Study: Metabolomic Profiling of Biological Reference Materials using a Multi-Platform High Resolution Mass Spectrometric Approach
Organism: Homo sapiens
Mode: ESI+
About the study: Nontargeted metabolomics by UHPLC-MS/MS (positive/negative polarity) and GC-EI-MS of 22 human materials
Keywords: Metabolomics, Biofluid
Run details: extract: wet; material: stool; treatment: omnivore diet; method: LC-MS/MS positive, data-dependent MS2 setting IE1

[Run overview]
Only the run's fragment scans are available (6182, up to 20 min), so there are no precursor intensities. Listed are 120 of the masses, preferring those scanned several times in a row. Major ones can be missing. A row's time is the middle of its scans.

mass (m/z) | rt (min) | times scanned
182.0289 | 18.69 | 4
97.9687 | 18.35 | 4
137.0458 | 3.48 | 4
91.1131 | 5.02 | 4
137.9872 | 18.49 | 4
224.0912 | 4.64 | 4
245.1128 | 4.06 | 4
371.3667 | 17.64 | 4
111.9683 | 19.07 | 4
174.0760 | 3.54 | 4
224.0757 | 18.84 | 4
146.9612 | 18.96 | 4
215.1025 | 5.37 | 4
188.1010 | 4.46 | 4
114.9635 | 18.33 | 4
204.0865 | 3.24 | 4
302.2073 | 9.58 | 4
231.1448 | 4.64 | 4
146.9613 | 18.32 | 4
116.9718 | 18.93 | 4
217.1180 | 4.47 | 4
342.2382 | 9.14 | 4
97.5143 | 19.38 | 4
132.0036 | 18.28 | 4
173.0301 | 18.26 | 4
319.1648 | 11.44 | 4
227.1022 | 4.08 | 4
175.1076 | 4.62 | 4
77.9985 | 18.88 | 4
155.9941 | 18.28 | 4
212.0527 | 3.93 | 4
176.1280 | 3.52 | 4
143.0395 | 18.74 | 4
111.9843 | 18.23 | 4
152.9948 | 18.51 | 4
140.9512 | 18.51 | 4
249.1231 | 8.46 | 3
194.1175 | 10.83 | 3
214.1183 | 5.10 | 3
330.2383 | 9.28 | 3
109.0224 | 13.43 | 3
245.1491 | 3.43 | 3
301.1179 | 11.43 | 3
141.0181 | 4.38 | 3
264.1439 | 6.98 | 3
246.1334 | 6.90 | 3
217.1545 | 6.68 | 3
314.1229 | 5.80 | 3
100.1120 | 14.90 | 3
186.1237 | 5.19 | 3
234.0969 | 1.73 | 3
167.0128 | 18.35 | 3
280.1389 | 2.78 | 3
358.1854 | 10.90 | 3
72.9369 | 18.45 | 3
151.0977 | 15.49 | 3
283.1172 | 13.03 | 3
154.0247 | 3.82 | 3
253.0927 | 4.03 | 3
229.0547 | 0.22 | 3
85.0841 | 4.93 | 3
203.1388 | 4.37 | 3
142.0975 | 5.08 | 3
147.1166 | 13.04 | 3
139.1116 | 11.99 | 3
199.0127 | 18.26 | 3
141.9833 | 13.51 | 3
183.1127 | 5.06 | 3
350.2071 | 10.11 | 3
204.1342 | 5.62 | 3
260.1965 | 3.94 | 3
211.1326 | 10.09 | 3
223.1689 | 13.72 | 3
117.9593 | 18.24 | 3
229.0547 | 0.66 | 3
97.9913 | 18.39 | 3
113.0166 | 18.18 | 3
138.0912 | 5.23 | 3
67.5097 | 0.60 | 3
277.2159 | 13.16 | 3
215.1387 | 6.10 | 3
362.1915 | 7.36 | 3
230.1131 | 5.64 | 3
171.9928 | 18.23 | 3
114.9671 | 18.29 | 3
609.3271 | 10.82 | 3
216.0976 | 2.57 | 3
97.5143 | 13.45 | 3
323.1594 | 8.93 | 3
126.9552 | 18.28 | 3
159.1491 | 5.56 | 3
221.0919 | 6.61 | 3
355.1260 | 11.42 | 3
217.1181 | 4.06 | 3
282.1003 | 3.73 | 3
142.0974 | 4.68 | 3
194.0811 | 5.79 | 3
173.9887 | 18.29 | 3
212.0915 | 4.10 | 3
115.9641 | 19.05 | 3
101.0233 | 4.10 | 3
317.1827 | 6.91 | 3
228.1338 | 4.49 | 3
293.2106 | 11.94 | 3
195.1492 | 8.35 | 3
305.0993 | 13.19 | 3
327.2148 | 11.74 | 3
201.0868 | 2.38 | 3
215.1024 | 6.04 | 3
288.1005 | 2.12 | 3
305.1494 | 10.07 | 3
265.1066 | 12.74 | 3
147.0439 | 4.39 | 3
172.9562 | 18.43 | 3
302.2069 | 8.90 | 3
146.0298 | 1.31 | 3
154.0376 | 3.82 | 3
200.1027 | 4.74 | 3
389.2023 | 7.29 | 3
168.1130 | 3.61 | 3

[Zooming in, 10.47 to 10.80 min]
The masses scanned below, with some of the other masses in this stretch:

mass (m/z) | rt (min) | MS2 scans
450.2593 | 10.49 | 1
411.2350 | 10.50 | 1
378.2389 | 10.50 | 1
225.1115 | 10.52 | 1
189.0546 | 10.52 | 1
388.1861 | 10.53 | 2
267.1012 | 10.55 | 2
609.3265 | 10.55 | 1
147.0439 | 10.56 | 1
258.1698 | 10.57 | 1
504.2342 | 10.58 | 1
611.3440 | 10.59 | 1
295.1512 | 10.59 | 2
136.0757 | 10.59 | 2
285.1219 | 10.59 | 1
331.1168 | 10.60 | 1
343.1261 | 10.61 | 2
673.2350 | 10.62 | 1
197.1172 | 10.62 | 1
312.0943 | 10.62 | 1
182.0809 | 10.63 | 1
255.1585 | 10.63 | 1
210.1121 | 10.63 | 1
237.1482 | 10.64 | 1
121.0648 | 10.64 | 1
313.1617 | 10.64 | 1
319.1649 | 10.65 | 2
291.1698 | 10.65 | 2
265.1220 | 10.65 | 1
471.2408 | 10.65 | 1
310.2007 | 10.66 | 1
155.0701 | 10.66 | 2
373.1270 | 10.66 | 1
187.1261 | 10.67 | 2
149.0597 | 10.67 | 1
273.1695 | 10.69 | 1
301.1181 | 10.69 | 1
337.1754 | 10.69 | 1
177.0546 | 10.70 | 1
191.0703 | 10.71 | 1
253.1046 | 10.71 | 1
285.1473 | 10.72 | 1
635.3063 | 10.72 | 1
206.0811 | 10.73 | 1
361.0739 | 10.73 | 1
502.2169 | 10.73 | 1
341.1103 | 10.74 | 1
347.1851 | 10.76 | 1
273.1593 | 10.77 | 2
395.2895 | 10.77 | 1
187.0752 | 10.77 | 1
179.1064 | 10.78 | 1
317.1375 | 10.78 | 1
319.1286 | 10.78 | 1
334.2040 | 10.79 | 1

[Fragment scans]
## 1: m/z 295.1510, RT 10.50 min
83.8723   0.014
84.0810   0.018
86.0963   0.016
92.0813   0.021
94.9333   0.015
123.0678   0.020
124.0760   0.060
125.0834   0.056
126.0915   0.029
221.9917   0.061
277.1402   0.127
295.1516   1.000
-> Mass differences fit H2O to 277.1402. By mass alone: 126.0915 C7H12NO+, 86.0963 C5H12N+, 84.0810 C5H10N+. No formula scored well. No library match.

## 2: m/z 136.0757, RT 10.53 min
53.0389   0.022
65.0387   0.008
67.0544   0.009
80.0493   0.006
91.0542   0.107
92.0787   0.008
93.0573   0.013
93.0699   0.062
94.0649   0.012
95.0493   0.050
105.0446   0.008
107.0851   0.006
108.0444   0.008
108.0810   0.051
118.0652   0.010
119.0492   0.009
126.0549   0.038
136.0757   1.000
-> The ion is C8H10NO+.
Peak assignments: 53.0389 = C4H5+ | 65.0387 = C5H5+ | 67.0544 = C5H7+ | 80.0493 = C5H6N+ | 91.0542 = C7H7+ | 93.0699 = C7H9+ | 94.0649 = C6H8N+ | 95.0493 = C6H7O+ | 108.0444 = C6H6NO+ | 108.0810 = C7H10N+ | 118.0652 = C8H8N+ | 119.0492 = C8H7O+ | 136.0757 = C8H10NO+ precursor

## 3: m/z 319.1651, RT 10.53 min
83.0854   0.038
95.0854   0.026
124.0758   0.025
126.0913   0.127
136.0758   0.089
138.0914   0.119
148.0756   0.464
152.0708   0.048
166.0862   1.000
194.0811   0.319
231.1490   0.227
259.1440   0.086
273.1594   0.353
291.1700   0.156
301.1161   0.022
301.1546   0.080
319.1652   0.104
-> The ion is C17H23N2O4+.
Peak assignments: 126.0913 = C7H12NO+ | 136.0758 = C8H10NO+ | 138.0914 = C8H12NO+ | 148.0756 = C9H10NO+ | 152.0708 = C8H10NO2+ | 166.0862 = C9H12NO2+ | 194.0811 = C10H12NO3+ | 231.1490 = C14H19N2O+ | 259.1440 = C15H19N2O2+ | 273.1594 = C16H21N2O2+ | 291.1700 = C16H23N2O3+ | 301.1546 = C17H21N2O3+ | 319.1652 = C17H23N2O4+ precursor

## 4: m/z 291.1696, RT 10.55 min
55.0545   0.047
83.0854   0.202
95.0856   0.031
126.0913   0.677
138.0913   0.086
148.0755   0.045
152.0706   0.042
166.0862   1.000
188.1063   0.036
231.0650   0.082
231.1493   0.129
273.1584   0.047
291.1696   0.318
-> Ion formula probably C16H23N2O3+.
Peak assignments: 55.0545 = C4H7+ | 83.0854 = C6H11+ | 126.0913 = C7H12NO+ | 138.0913 = C8H12NO+ | 148.0755 = C9H10NO+ | 152.0706 = C8H10NO2+ | 166.0862 = C9H12NO2+ | 231.1493 = C14H19N2O+ | 291.1696 = C16H23N2O3+ precursor

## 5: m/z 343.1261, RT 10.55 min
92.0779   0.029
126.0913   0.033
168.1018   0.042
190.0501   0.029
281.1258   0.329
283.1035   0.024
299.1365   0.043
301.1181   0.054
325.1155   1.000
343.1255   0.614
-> The ion is C16H20N2NaO5+. This ion alone may not settle the call.
Peak assignments: 168.1018 = C9H14NO2+ | 281.1258 = C15H18N2NaO2+ | 299.1365 = C15H20N2NaO3+ | 301.1181 = C16H17N2O4+ | 325.1155 = C16H18N2NaO4+ | 343.1255 = C16H20N2NaO5+ precursor

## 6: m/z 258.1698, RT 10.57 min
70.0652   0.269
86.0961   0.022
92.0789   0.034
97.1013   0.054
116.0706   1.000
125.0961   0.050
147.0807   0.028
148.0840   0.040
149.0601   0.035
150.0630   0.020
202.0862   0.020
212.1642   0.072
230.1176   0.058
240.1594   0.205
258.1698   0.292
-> Likely formula C13H23NO4 ([M+H]+, ion C13H24NO4+). Likely class: Carboxylic acids and derivatives.
Peak assignments: 70.0652 = C4H8N+ | 97.1013 = C7H13+ | 116.0706 = C5H10NO2+ | 125.0961 = C8H13O+ | 212.1642 = C12H22NO2+ | 240.1594 = C13H22NO3+ | 258.1698 = C13H24NO4+ precursor
Possible structures for C13H23NO4 [M+H]+ (probability): CCCCCC(O)CC(=O)N1CCCC1C(=O)O (in silico), p=15% | not listed, p=85%

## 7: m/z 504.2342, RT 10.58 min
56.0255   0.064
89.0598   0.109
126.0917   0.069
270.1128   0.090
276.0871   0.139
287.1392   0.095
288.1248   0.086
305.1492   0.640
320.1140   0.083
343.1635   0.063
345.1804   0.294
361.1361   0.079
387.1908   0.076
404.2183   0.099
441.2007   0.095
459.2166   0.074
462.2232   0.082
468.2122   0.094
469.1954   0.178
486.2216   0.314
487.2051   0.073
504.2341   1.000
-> Ion formula probably C25H34N3O8+.
Peak assignments: 89.0598 = C4H9O2+ | 126.0917 = C7H12NO+ | 270.1128 = C16H16NO3+ | 276.0871 = C14H14NO5+ | 287.1392 = C16H19N2O3+ | 305.1492 = C16H21N2O4+ | 345.1804 = C19H25N2O4+ | 387.1908 = C21H27N2O5+ | 404.2183 = C21H30N3O5+ | 441.2007 = C24H29N2O6+ | 462.2232 = C23H32N3O7+ | 468.2122 = C25H30N3O6+ | 469.1954 = C25H29N2O7+ | 486.2216 = C25H32N3O7+ | 504.2341 = C25H34N3O8+ precursor

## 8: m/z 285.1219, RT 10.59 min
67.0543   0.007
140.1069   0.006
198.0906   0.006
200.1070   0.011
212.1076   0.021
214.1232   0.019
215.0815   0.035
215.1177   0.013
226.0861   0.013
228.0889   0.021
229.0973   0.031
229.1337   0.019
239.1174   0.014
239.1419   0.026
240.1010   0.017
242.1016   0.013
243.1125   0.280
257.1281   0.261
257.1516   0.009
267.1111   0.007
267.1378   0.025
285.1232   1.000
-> The ion is C16H17N2O3+.
Peak assignments: 212.1076 = C14H14NO+ | 214.1232 = C14H16NO+ | 215.0815 = C12H11N2O2+ | 215.1177 = C13H15N2O+ | 226.0861 = C14H12NO2+ | 229.0973 = C13H13N2O2+ | 229.1337 = C14H17N2O+ | 239.1174 = C15H15N2O+ | 240.1010 = C15H14NO2+ | 243.1125 = C14H15N2O2+ | 257.1281 = C15H17N2O2+ | 285.1232 = C16H17N2O3+ precursor
Possible structures for C16H16N2O3 [M+H]+ (probability): CCCc1cc(=O)[nH]c2c1C(=O)C1=C(NC=CC1C)C2=O, p=6% | CCC1=C(C)C(=O)n2c1cc1c(C)c(C=O)c(C)n1c2=O, p=4% | not listed, p=90%

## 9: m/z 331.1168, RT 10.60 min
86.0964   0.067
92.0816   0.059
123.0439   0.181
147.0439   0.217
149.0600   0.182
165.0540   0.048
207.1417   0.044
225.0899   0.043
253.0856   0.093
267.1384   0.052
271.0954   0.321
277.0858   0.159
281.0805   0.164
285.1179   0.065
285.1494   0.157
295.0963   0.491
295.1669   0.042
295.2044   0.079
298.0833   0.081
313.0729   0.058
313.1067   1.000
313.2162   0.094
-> Ion formula probably C18H19O6+.
Peak assignments: 123.0439 = C7H7O2+ | 147.0439 = C9H7O2+ | 149.0600 = C9H9O2+ | 165.0540 = C9H9O3+ | 253.0856 = C16H13O3+ | 271.0954 = C16H15O4+ | 277.0858 = C18H13O3+ | 281.0805 = C17H13O4+ | 295.0963 = C18H15O4+ | 313.1067 = C18H17O5+
Possible structures for C18H18O6 [M+H]+ (probability): Americanol A, OCC=Cc1ccc2c(c1)OC(CO)C(c1ccc(O)c(O)c1)O2, p=10% | Isoamericanol A, OCC=Cc1ccc2c(c1)OC(c1ccc(O)c(O)c1)C(CO)O2, p=4% | not listed, p=86%

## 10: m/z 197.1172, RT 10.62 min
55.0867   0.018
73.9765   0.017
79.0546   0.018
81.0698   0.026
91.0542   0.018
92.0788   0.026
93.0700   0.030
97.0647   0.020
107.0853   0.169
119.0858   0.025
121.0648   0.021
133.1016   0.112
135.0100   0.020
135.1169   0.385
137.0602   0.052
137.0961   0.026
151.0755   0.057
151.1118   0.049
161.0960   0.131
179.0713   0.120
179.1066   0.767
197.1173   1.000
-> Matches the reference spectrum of Loliolide. Formula C11H16O3, ion [M+H]+, structure CC1(C)CC(O)CC2(C)OC(=O)C=C12. Compound class: Organoheterocyclic compounds / Benzofurans.
Peak assignments: 79.0546 = C6H7+ | 81.0698 = C6H9+ | 91.0542 = C7H7+ | 93.0700 = C7H9+ | 107.0853 = C8H11+ | 119.0858 = C9H11+ | 121.0648 = C8H9O+ | 133.1016 = C10H13+ | 135.1169 = C10H15+ | 137.0602 = C8H9O2+ | 137.0961 = C9H13O+ | 151.0755 = C9H11O2+ | 151.1118 = C10H15O+ | 161.0960 = C11H13O+ | 179.1066 = C11H15O2+ | 197.1173 = C11H17O3+ precursor

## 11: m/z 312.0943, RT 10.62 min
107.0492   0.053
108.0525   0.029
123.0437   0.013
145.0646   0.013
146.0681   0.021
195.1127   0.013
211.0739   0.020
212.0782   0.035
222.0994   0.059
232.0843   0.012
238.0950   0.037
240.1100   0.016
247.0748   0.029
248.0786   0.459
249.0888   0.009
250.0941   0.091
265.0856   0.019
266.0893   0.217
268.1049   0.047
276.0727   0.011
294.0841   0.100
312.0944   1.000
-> Ion formula probably C18H15O5+. The selected precursor is its M+1 isotope peak.

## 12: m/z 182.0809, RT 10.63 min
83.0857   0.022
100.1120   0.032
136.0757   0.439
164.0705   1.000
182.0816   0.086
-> The ion is C9H12NO3+.
Peak assignments: 136.0757 = C8H10NO+ | 164.0705 = C9H10NO2+ | 182.0816 = C9H12NO3+ precursor

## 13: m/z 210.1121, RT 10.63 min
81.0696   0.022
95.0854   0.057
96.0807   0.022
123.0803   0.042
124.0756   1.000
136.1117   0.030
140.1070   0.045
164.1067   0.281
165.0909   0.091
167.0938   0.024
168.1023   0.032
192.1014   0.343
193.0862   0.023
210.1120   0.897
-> Likely formula C11H15NO3 ([M+H]+, ion C11H16NO3+).
Peak assignments: 95.0854 = C7H11+ | 123.0803 = C8H11O+ | 124.0756 = C7H10NO+ | 140.1070 = C8H14NO+ | 164.1067 = C10H14NO+ | 165.0909 = C10H13O2+ | 192.1014 = C11H14NO2+ | 210.1120 = C11H16NO3+ precursor

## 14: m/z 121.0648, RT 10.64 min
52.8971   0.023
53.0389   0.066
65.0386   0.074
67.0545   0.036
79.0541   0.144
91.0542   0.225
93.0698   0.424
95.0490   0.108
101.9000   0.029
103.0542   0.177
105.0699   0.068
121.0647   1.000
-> The ion is C8H9O+. Likely class: Benzene and substituted derivatives.
Peak assignments: 53.0389 = C4H5+ | 65.0386 = C5H5+ | 67.0545 = C5H7+ | 79.0541 = C6H7+ | 91.0542 = C7H7+ | 93.0698 = C7H9+ | 95.0490 = C6H7O+ | 103.0542 = C8H7+ | 121.0647 = C8H9O+ precursor

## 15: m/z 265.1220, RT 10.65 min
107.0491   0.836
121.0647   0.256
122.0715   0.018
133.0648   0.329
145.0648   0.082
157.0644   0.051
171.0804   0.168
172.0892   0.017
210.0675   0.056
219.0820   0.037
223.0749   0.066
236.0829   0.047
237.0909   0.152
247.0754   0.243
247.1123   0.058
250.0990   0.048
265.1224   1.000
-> The ion is C18H17O2+.
Peak assignments: 107.0491 = C7H7O+ | 121.0647 = C8H9O+ | 133.0648 = C9H9O+ | 145.0648 = C10H9O+ | 157.0644 = C11H9O+ | 171.0804 = C12H11O+ | 223.0749 = C15H11O2+ | 237.0909 = C16H13O2+ | 247.1123 = C18H15O+ | 265.1224 = C18H17O2+ precursor
Possible structures (probability): 5,6,11,12-tetrahydrochrysene-2,8-diol, Oc1ccc2c(c1)CCC1=C2CCc2cc(O)ccc21 as [M+H]+, p=6% | 3'-methyl-2,2'-spirobi[1,3-dihydroindene]-1',5,5'-triol, CC1c2cc(O)ccc2C(O)C12Cc1ccc(O)cc1C2 as [M+H-H2O]+, p=4% | not listed, p=90%

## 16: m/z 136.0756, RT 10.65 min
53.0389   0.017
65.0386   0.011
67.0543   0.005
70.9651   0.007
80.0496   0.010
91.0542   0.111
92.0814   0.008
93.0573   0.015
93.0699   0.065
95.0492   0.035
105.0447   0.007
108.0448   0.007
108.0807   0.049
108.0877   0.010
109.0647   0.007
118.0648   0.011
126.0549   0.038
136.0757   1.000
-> The ion is C8H10NO+.
Peak assignments: 53.0389 = C4H5+ | 65.0386 = C5H5+ | 67.0543 = C5H7+ | 80.0496 = C5H6N+ | 91.0542 = C7H7+ | 93.0699 = C7H9+ | 95.0492 = C6H7O+ | 108.0448 = C6H6NO+ | 108.0807 = C7H10N+ | 109.0647 = C7H9O+ | 118.0648 = C8H8N+ | 136.0757 = C8H10NO+ precursor

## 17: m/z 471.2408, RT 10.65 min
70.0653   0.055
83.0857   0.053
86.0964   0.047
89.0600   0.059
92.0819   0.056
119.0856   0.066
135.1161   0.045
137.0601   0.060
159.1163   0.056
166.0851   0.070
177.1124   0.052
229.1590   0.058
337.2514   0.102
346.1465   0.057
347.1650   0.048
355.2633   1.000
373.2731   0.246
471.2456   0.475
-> Ion formula probably C24H39O7S+. A better scan would help confirm this.

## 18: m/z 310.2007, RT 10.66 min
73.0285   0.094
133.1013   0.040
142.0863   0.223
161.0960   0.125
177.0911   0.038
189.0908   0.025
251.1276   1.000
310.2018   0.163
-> Ion formula probably C17H28NO4+.
Peak assignments: 73.0285 = C3H5O2+ | 142.0863 = C7H12NO2+ | 161.0960 = C11H13O+ | 251.1276 = C14H19O4+ | 310.2018 = C17H28NO4+ precursor

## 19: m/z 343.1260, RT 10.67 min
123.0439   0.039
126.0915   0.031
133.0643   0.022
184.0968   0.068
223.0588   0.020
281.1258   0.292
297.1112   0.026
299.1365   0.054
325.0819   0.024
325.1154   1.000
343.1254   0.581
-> The ion is C16H20N2NaO5+. This ion alone may not settle the call.
Peak assignments: 184.0968 = C9H14NO3+ | 281.1258 = C15H18N2NaO2+ | 299.1365 = C15H20N2NaO3+ | 325.1154 = C16H18N2NaO4+ | 343.1254 = C16H20N2NaO5+ precursor

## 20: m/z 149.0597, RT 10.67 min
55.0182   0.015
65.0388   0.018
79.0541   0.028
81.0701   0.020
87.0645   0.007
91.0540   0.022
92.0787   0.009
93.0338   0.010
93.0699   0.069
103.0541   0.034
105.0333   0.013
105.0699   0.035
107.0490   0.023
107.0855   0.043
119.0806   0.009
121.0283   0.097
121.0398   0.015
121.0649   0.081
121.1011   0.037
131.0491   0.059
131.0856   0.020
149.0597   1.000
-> The ion is C9H9O2+.
Peak assignments: 55.0182 = C3H3O+ | 65.0388 = C5H5+ | 79.0541 = C6H7+ | 91.0540 = C7H7+ | 93.0338 = C6H5O+ | 93.0699 = C7H9+ | 103.0541 = C8H7+ | 105.0333 = C7H5O+ | 105.0699 = C8H9+ | 107.0490 = C7H7O+ | 121.0283 = C7H5O2+ | 121.0649 = C8H9O+ | 131.0491 = C9H7O+ | 149.0597 = C9H9O2+ precursor

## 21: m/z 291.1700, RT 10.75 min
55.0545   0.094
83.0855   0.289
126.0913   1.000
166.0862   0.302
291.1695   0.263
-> Ion formula probably C16H23N2O3+.
Peak assignments: 55.0545 = C4H7+ | 83.0855 = C6H11+ | 126.0913 = C7H12NO+ | 166.0862 = C9H12NO2+ | 291.1695 = C16H23N2O3+ precursor

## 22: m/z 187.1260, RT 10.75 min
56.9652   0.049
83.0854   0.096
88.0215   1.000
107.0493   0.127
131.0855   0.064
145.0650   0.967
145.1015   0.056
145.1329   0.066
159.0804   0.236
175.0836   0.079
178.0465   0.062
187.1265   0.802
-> The ion is C9H19N2S+. A better scan would help confirm this.

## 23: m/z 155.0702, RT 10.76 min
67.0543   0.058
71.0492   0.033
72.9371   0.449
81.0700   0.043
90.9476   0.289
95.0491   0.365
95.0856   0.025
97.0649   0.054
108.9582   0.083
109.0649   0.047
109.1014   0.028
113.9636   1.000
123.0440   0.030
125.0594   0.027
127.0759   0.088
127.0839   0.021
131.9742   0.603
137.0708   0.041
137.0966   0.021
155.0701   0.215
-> The ion is C8H11O3+. Much of the strong signal is not assigned to this ion.

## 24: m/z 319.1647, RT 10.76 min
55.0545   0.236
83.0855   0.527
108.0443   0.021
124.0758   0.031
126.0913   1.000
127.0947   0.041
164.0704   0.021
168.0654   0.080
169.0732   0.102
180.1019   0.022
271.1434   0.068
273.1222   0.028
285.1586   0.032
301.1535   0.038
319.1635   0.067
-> Likely formula C17H22N2O4 ([M+H]+, ion C17H23N2O4+).
Peak assignments: 55.0545 = C4H7+ | 83.0855 = C6H11+ | 126.0913 = C7H12NO+ | 168.0654 = C8H10NO3+ | 169.0732 = C8H11NO3+• | 271.1434 = C16H19N2O2+ | 319.1635 = C17H23N2O4+ precursor
Possible structures for C17H22N2O4 [M+H]+ (probability): ethyl 4-[[2-(azepan-1-yl)-2-oxoacetyl]amino]benzoate, CCOC(=O)c1ccc(NC(=O)C(=O)N2CCCCCC2)cc1, p=6% | CCOC(=O)c1ccc(NC(=O)C(=O)N2CCCCC2C)cc1, p=5% | not listed, p=89%

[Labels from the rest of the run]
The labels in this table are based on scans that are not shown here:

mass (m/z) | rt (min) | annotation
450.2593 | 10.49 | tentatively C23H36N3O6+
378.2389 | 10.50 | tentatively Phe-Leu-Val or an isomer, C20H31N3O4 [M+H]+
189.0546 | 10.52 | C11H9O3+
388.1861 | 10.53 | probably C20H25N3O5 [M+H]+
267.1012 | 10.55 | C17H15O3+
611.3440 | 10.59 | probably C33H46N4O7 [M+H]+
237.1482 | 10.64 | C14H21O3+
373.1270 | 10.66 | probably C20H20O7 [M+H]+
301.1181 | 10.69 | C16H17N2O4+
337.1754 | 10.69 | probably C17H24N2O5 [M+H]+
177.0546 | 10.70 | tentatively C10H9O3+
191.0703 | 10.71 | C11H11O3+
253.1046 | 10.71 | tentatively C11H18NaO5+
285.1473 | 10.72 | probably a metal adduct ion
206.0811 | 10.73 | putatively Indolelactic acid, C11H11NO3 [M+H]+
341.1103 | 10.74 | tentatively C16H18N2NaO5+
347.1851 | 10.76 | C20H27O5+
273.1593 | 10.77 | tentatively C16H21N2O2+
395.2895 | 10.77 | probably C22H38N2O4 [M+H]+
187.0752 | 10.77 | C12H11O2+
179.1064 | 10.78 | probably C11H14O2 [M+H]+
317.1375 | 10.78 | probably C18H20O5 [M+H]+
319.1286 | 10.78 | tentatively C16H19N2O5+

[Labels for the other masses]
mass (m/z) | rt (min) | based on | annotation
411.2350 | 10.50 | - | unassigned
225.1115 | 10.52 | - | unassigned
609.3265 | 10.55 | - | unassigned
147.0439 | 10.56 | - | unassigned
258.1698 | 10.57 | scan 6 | probably C13H23NO4 [M+H]+
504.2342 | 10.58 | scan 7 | tentatively C25H34N3O8+
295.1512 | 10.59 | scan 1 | unassigned
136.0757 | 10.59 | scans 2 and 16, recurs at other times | C8H10NO+ (perhaps background, or a peak's tail)
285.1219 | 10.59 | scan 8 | C16H17N2O3+
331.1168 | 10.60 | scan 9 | tentatively C18H19O6+
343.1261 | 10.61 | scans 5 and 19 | probably C16H20N2NaO5+
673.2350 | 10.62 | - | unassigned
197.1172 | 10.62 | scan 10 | putatively Loliolide, C11H16O3 [M+H]+
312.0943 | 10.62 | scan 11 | perhaps an isotope peak of C18H15O5+
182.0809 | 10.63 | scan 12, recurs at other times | C9H12NO3+ (perhaps background, or a peak's tail)
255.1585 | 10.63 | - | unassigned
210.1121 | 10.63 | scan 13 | probably C11H15NO3 [M+H]+
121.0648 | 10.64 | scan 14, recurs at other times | C8H9O+ (perhaps background, or a peak's tail)
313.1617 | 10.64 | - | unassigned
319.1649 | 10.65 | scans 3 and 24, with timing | probably [M+H-H2O]+ of the molecule that gives 337.1754 (C17H24N2O5)
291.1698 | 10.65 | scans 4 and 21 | tentatively C16H23N2O3+
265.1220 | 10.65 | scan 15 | C18H17O2+
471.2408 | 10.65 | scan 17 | tentatively C24H39O7S+
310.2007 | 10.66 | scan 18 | tentatively C17H28NO4+
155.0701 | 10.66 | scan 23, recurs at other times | probably C8H11O3+ (the spectrum may be mixed) (perhaps background, or a peak's tail)
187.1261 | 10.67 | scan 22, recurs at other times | probably C9H19N2S+ (perhaps background, or a peak's tail)
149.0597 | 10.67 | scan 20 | C9H9O2+
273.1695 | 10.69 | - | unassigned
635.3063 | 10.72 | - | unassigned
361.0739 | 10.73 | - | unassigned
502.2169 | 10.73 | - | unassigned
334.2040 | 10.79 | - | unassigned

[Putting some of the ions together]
- At 10.69 min, 2 masses probably come from one molecule, C17H24N2O5: 337.1754 [M+H]+ and 319.1649 [M+H-H2O]+.